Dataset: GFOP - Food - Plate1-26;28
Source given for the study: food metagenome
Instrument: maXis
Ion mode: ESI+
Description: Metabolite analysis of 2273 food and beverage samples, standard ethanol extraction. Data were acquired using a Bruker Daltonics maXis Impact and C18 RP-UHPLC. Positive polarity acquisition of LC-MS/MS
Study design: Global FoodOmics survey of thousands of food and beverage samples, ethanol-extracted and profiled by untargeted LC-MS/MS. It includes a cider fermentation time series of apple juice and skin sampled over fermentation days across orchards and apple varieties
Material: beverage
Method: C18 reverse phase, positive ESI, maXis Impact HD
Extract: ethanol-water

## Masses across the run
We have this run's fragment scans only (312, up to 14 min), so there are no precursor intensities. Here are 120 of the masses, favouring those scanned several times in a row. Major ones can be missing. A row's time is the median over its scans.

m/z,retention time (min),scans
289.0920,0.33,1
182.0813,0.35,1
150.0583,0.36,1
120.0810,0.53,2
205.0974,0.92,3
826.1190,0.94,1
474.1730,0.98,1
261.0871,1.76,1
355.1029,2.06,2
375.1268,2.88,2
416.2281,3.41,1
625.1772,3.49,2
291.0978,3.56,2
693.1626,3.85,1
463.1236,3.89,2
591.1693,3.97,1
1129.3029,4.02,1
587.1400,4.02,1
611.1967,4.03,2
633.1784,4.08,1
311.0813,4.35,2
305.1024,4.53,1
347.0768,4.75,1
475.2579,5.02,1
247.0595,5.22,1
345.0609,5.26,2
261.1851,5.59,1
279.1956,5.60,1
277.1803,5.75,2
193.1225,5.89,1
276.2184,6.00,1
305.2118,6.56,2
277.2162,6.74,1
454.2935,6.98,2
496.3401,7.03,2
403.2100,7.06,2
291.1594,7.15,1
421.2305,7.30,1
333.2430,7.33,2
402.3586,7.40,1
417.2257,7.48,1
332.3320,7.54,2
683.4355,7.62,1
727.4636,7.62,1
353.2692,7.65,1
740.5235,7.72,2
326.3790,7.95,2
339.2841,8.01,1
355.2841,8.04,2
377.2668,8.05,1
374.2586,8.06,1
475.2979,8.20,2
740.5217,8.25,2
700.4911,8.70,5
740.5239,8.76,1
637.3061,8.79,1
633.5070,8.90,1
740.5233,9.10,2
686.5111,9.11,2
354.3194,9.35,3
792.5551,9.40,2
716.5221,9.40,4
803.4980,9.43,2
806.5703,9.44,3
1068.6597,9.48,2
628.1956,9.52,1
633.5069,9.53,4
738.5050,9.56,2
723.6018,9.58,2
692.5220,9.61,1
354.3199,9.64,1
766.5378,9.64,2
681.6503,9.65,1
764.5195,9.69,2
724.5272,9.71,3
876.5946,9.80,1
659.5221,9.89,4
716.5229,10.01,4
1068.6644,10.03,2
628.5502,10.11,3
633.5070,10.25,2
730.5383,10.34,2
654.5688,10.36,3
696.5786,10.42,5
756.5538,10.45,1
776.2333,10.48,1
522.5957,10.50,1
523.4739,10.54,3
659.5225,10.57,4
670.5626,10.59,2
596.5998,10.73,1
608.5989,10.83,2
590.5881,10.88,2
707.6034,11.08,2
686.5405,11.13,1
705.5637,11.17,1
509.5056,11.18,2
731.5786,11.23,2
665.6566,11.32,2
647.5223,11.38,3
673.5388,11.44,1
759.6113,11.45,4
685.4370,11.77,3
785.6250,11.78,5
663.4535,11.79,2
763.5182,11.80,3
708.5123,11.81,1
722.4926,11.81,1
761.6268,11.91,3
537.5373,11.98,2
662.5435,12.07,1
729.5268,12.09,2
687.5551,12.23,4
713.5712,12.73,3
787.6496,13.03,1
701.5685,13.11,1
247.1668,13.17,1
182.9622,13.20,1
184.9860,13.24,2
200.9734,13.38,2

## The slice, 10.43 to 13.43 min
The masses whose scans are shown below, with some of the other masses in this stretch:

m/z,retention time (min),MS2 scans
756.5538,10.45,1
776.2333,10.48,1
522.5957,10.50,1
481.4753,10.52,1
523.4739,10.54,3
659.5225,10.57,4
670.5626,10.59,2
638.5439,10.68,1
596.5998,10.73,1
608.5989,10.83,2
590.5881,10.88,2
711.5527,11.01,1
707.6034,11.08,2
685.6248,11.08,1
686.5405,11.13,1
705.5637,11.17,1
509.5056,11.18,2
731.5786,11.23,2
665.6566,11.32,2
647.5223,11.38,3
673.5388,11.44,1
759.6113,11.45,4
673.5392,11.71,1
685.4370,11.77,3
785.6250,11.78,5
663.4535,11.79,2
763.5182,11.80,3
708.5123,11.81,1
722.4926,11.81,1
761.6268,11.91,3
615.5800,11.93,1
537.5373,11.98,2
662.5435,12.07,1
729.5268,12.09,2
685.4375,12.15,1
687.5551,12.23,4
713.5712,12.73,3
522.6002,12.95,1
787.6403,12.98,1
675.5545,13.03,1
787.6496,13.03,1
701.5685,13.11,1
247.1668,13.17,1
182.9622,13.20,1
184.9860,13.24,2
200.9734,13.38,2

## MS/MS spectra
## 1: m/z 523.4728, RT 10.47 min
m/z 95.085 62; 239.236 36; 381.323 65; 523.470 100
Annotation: Best ion formula, uncertain: C33H63O4+.
Peaks:
m/z 523.470 C33H63O4+ (precursor)
m/z 239.236 C16H31O+
m/z 95.085 C7H11+

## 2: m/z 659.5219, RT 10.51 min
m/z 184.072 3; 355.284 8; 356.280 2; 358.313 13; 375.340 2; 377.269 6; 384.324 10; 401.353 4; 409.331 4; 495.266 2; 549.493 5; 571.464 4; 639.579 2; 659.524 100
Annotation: Composition C39H72NaO6+; not identified further. This scan alone may not settle the call.

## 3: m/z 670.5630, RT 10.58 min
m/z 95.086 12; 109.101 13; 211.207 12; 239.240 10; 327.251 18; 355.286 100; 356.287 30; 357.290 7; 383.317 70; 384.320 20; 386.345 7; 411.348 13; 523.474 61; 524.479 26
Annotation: C39H76NO7+; most likely C39H72O7 as [M+NH4]+. No structure assigned.
Peaks:
m/z 523.474 C33H63O4+
m/z 411.348 C25H47O4+
m/z 383.317 C23H43O4+
m/z 355.286 C21H39O4+
m/z 109.101 C8H13+
m/z 95.086 C7H11+

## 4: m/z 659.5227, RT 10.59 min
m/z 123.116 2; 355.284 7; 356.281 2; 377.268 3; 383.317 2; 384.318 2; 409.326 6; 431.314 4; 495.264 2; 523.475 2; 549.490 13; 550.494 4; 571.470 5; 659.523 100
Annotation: Best ion formula, uncertain: C39H72NaO6+.
Peaks:
m/z 659.523 C39H72NaO6+ (precursor)
m/z 571.470 C35H64NaO4+ loss of C4H8O2
m/z 549.490 C35H65O4+
m/z 523.475 C33H63O4+
m/z 431.314 C25H44NaO4+
m/z 383.317 C23H43O4+
m/z 355.284 C21H39O4+

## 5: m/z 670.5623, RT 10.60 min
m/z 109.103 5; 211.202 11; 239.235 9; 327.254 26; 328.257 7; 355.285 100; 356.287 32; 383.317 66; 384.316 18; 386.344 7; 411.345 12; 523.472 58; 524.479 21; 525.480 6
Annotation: C39H76NO7+; most likely C39H72O7 as [M+NH4]+. No structure assigned.
Peaks:
m/z 523.472 C33H63O4+
m/z 383.317 C23H43O4+
m/z 355.285 C21H39O4+
m/z 327.254 C19H35O4+

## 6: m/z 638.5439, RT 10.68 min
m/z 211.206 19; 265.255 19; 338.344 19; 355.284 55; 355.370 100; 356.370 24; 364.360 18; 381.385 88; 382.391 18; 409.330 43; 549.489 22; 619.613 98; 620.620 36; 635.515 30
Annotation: No confident formula. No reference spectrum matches.

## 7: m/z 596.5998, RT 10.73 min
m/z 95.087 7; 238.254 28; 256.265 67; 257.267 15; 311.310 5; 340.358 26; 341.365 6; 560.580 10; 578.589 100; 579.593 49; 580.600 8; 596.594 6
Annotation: Tentatively the lipid Cer 38:0;O2 (C38H77NO3, [M+H]+).
Peaks:
m/z 596.594 C38H78NO3+ (precursor)
m/z 578.589 C38H76NO2+ loss of H2O
m/z 340.358 C22H46NO+
m/z 238.254 C16H32N+

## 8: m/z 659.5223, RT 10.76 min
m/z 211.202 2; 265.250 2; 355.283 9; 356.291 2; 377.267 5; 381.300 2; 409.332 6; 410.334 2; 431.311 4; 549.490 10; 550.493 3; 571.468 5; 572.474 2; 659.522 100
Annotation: Best ion formula, uncertain: C39H72NaO6+.
Peaks:
m/z 659.522 C39H72NaO6+ (precursor)
m/z 549.490 C35H65O4+
m/z 409.332 C25H45O4+
m/z 381.300 C23H41O4+
m/z 377.267 C21H38NaO4+
m/z 265.250 C16H34NaO+

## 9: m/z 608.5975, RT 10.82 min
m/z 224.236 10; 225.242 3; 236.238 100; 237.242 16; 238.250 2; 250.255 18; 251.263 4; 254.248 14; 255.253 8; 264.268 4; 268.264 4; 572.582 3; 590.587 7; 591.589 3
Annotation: Best ion formula, uncertain: C39H78NO3+. This scan alone may not settle the call.
Peaks:
m/z 590.587 C39H76NO2+ loss of H2O
m/z 268.264 C17H34NO+
m/z 254.248 C16H32NO+
m/z 236.238 C16H30N+

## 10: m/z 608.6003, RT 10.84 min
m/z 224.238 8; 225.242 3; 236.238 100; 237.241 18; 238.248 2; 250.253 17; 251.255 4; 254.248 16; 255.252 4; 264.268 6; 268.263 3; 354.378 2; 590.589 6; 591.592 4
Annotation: Tentatively the lipid Cer 39:1;O2 (C39H77NO3, [M+H]+).
Peaks:
m/z 590.589 C39H76NO2+ loss of H2O
m/z 264.268 C18H34N+
m/z 254.248 C16H32NO+
m/z 250.253 C17H32N+
m/z 236.238 C16H30N+
m/z 224.238 C15H30N+

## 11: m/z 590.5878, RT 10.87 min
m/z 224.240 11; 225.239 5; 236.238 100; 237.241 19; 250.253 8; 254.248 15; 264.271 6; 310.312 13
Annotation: Appears at about the same time as scan 10, and together they fit one molecule, C39H77NO3, as [M+H]+ there and [M+H-H2O]+ here. Tentatively the lipid Cer 39:1;O2 (C39H77NO3, [M+H-H2O]+).
Peaks:
m/z 254.248 C16H32NO+
m/z 250.253 C17H32N+
m/z 236.238 C16H30N+

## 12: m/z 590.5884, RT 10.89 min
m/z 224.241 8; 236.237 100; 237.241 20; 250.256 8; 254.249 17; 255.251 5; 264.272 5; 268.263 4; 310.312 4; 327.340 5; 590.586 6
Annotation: Comes out with scan 10, and together they fit one molecule, C39H77NO3, as [M+H]+ there and [M+H-H2O]+ here. Tentatively the lipid Cer 39:1;O2 (C39H77NO3, [M+H-H2O]+).
Peaks:
m/z 590.586 C39H76NO2+ (precursor)
m/z 310.312 C20H40NO+
m/z 236.237 C16H30N+

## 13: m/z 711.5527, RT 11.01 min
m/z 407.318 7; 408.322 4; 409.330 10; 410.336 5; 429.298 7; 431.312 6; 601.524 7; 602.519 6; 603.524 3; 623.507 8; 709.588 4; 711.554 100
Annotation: Best ion formula, uncertain: C43H76NaO6+.

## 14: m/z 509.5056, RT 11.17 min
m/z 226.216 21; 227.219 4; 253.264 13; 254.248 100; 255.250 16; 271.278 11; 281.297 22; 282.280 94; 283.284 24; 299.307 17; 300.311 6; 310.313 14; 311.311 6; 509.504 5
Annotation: [M+H]+ of C32H64N2O2; a weak lead is N-[2-(tetradecanoylamino)ethyl]hexadecanamide, CCCCCCCCCCCCCCCC(=O)NCCNC(=O)CCCCCCCCCCCCC or something close to it.
Peaks:
m/z 509.504 C32H65N2O2+ (precursor)
m/z 299.307 C18H39N2O+
m/z 282.280 C18H36NO+
m/z 254.248 C16H32NO+
m/z 253.264 C16H33N2+
m/z 226.216 C14H28NO+

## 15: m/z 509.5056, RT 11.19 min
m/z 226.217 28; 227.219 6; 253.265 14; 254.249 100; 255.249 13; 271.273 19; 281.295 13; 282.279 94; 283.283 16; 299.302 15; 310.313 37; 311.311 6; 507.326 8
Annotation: [M+H]+ of C32H64N2O2; a weak lead is N-[2-(tetradecanoylamino)ethyl]hexadecanamide, CCCCCCCCCCCCCCCC(=O)NCCNC(=O)CCCCCCCCCCCCC or something close to it. Class: Fatty Acyls.
Peaks:
m/z 282.279 C18H36NO+
m/z 281.295 C18H37N2+
m/z 254.249 C16H32NO+
m/z 253.265 C16H33N2+
m/z 226.217 C14H28NO+

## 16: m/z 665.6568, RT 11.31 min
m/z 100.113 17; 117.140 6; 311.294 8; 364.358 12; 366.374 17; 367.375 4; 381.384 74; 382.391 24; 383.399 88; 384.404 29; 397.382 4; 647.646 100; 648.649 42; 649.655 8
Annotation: C42H85N2O3+; most likely C42H84N2O3 as [M+H]+. No structure assigned.
Possible structures for C42H84N2O3 [M+H]+ (probability):
CCCCCCCCCCCCCCCCCC(=O)NCCCCCCNC(=O)CCCCCCCCCCC(O)CCCCCC (in silico) 0.19
not listed 0.81
Peaks:
m/z 647.646 C42H83N2O2+ loss of H2O
m/z 383.399 C24H51N2O+
m/z 381.384 C24H49N2O+
m/z 366.374 C24H48NO+
m/z 364.358 C24H46NO+
m/z 311.294 C20H39O2+
m/z 117.140 C6H17N2+
m/z 100.113 C6H14N+

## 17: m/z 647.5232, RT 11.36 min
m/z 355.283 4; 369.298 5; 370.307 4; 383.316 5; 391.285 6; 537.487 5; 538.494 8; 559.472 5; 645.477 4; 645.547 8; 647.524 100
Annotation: Composition C38H72NaO6+; not identified further.
Peaks:
m/z 647.524 C38H72NaO6+ (precursor)
m/z 383.316 C23H43O4+
m/z 369.298 C20H42NaO4+

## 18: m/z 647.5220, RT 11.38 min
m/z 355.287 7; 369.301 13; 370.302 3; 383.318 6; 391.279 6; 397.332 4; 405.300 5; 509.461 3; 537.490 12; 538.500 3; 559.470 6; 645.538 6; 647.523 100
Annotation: Composition C38H72NaO6+; not identified further. This scan alone may not settle the call.

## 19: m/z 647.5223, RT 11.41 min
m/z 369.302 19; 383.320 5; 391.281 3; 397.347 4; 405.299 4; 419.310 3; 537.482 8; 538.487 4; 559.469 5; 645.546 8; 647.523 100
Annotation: Composition C38H72NaO6+; not identified further.

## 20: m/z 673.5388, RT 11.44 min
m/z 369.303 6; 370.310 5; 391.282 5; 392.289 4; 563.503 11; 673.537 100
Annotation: Best ion formula, uncertain: C40H74NaO6+.
Peaks:
m/z 673.537 C40H74NaO6+ (precursor)
m/z 391.282 C22H40NaO4+

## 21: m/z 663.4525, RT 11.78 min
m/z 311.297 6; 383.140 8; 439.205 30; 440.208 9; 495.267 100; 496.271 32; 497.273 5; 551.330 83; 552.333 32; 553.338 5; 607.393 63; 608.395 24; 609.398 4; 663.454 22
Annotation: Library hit: Tris(2,4-di-tert-butylphenyl)phosphate; C42H63O4P; [M+H]+; CC(C)(C)c1ccc(OP(=O)(Oc2ccc(C(C)(C)C)cc2C(C)(C)C)Oc2ccc(C(C)(C)C)cc2C(C)(C)C)c(C(C)(C)C)c1.
Peaks:
m/z 663.454 C42H64O4P+ (precursor)
m/z 607.393 C38H56O4P+ loss of C4H8
m/z 551.330 C34H48O4P+
m/z 495.267 C30H40O4P+
m/z 439.205 C26H32O4P+
m/z 383.140 C22H24O4P+

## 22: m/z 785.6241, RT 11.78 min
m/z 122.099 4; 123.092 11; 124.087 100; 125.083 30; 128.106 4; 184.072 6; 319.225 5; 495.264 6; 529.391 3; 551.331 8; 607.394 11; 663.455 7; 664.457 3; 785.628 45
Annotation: Low-mass fragments fit 124.087 C6H10N3+, 123.092 C7H11N2+. No confident formula. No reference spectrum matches.

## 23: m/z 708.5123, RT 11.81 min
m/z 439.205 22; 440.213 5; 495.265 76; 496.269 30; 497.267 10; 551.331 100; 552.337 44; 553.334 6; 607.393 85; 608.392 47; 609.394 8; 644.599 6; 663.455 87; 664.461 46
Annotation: Neutral losses: C2H7N to 663.455. Tentative formulas, best first: C44H71NO4P+ 0.11. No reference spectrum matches.

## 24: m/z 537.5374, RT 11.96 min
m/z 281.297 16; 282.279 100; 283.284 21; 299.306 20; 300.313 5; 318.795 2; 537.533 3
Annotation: [M+H]+ of C34H68N2O2; a weak lead is N-[2-(hexadecanoylamino)ethyl]hexadecanamide, CCCCCCCCCCCCCCCC(=O)NCCNC(=O)CCCCCCCCCCCCCCC or something close to it.
Peaks:
m/z 537.533 C34H69N2O2+ (precursor)
m/z 299.306 C18H39N2O+
m/z 282.279 C18H36NO+

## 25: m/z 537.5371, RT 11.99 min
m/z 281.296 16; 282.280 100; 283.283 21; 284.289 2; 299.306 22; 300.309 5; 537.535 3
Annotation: [M+H]+ of C34H68N2O2; a weak lead is N-[2-(hexadecanoylamino)ethyl]hexadecanamide, CCCCCCCCCCCCCCCC(=O)NCCNC(=O)CCCCCCCCCCCCCCC or something close to it.
Peaks:
m/z 537.535 C34H69N2O2+ (precursor)
m/z 299.306 C18H39N2O+
m/z 282.280 C18H36NO+
m/z 281.296 C18H37N2+

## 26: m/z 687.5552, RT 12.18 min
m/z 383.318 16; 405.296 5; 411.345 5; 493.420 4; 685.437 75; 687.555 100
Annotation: Composition C41H76NaO6+; not identified further.

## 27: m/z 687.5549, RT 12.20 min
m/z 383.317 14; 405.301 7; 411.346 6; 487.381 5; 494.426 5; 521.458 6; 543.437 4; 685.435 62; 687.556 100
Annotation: Composition C41H76NaO6+; not identified further.

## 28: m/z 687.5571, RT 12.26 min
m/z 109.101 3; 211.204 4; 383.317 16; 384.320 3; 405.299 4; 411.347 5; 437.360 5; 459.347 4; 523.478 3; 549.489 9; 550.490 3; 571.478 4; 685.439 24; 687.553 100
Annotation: Composition C41H76NaO6+; not identified further. Class: Glycerolipids.
Peaks:
m/z 687.553 C41H76NaO6+ (precursor)
m/z 549.489 C35H65O4+
m/z 459.347 C27H48NaO4+
m/z 437.360 C25H50NaO4+
m/z 411.347 C25H47O4+
m/z 405.299 C23H42NaO4+
m/z 383.317 C23H43O4+
m/z 109.101 C8H13+

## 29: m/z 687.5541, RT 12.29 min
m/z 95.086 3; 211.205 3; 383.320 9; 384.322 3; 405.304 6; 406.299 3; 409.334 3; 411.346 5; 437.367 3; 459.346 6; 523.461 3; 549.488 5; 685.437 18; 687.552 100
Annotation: Composition C41H76NaO6+; not identified further.

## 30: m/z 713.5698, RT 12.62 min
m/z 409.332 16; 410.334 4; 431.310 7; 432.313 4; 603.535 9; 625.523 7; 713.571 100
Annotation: Best ion formula, uncertain: C43H78NaO6+.
Peaks:
m/z 713.571 C43H78NaO6+ (precursor)
m/z 409.332 C25H45O4+

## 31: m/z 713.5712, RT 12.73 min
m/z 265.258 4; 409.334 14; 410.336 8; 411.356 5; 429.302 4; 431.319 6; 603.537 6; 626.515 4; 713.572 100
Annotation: Best ion formula, uncertain: C43H78NaO6+. This scan alone may not settle the call.

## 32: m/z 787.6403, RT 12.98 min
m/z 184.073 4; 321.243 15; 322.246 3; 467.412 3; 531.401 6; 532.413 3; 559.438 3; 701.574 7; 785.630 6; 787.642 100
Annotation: Best ion formula, uncertain: C47H88NaO7+.
Peaks:
m/z 787.642 C47H88NaO7+ (precursor)
m/z 531.401 C31H56NaO5+
m/z 321.243 C20H33O3+

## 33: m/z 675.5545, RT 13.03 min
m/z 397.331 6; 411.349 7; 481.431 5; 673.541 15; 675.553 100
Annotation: Best ion formula, uncertain: C40H76NaO6+.

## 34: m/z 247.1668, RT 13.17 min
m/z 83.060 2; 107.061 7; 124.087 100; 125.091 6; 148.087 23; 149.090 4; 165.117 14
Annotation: Best ion formula, uncertain: C12H19N6+.
Peaks:
m/z 148.087 C8H10N3+ loss of C4H9N3
m/z 124.087 C6H10N3+
m/z 107.061 C6H7N2+

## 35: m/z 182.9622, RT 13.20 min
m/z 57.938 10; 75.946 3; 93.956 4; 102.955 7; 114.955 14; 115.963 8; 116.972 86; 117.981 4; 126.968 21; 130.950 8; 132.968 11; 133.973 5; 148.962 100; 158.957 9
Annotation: Likely inorganic or metal-containing ion.

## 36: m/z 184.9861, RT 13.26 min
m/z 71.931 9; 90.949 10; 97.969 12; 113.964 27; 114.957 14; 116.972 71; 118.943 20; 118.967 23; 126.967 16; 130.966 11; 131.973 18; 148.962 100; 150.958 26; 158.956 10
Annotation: Likely inorganic or metal-containing ion.

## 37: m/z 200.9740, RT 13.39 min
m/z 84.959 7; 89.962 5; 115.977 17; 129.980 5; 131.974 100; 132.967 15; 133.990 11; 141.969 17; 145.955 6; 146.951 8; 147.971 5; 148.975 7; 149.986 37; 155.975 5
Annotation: Likely inorganic or metal-containing ion.

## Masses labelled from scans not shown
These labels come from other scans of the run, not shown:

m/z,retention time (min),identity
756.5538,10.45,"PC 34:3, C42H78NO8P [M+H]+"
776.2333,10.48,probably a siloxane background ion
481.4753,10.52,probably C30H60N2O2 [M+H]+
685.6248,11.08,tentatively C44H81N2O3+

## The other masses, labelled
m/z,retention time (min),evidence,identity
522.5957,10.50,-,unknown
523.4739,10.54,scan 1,tentatively C33H63O4+
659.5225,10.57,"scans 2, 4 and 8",probably C39H72NaO6+
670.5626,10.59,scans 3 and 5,probably C39H72O7 [M+NH4]+
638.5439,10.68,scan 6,unknown
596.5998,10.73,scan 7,"tentatively Cer 38:0;O2, C38H77NO3 [M+H]+"
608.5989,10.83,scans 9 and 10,"tentatively Cer 39:1;O2, C39H77NO3 [M+H]+"
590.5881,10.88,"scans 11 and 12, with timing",probably [M+H-H2O]+ of the molecule that gives 608.5989 (tentatively Cer 39:1;O2)
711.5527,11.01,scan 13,tentatively C43H76NaO6+
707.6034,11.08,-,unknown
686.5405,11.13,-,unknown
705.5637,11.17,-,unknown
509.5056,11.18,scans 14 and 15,"tentatively N-[2-(tetradecanoylamino)ethyl]hexadecanamide or an isomer, C32H64N2O2 [M+H]+, usually a lab contaminant"
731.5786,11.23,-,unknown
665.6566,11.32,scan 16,probably C42H84N2O3 [M+H]+
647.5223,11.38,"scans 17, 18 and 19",C38H72NaO6+
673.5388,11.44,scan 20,tentatively C40H74NaO6+
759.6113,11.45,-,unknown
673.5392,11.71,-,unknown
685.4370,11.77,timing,"probably [M+Na]+ of the molecule that gives 663.4535 (putatively Tris(2,4-di-tert-butylphenyl)phosphate), usually a lab contaminant"
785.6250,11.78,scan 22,unknown
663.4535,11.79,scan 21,"putatively Tris(2,4-di-tert-butylphenyl)phosphate, C42H63O4P [M+H]+, usually a lab contaminant"
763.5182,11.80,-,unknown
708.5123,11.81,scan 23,unknown
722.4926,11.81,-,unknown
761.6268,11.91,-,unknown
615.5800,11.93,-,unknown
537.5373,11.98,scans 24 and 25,"tentatively N-[2-(hexadecanoylamino)ethyl]hexadecanamide or an isomer, C34H68N2O2 [M+H]+, usually a lab contaminant"
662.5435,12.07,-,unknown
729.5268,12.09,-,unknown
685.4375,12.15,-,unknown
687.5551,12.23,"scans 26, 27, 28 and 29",probably C41H76NaO6+
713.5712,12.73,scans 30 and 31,tentatively C43H78NaO6+
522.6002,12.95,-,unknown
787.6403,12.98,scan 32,tentatively C47H88NaO7+
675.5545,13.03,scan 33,tentatively C40H76NaO6+
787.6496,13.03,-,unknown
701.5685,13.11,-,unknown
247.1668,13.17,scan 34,tentatively C12H19N6+
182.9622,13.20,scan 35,probably an inorganic or metal-containing ion
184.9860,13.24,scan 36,probably an inorganic or metal-containing ion
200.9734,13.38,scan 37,probably an inorganic or metal-containing ion

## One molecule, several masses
- At 10.83 min, 2 masses probably come from one molecule, tentatively Cer 39:1;O2 (C39H77NO3): 608.5989 [M+H]+ and 590.5881 [M+H-H2O]+.
- At 11.79 min, 2 masses probably come from one molecule, putatively Tris(2,4-di-tert-butylphenyl)phosphate (C42H63O4P), usually a lab contaminant: 663.4535 [M+H]+ and 685.4370 [M+Na]+.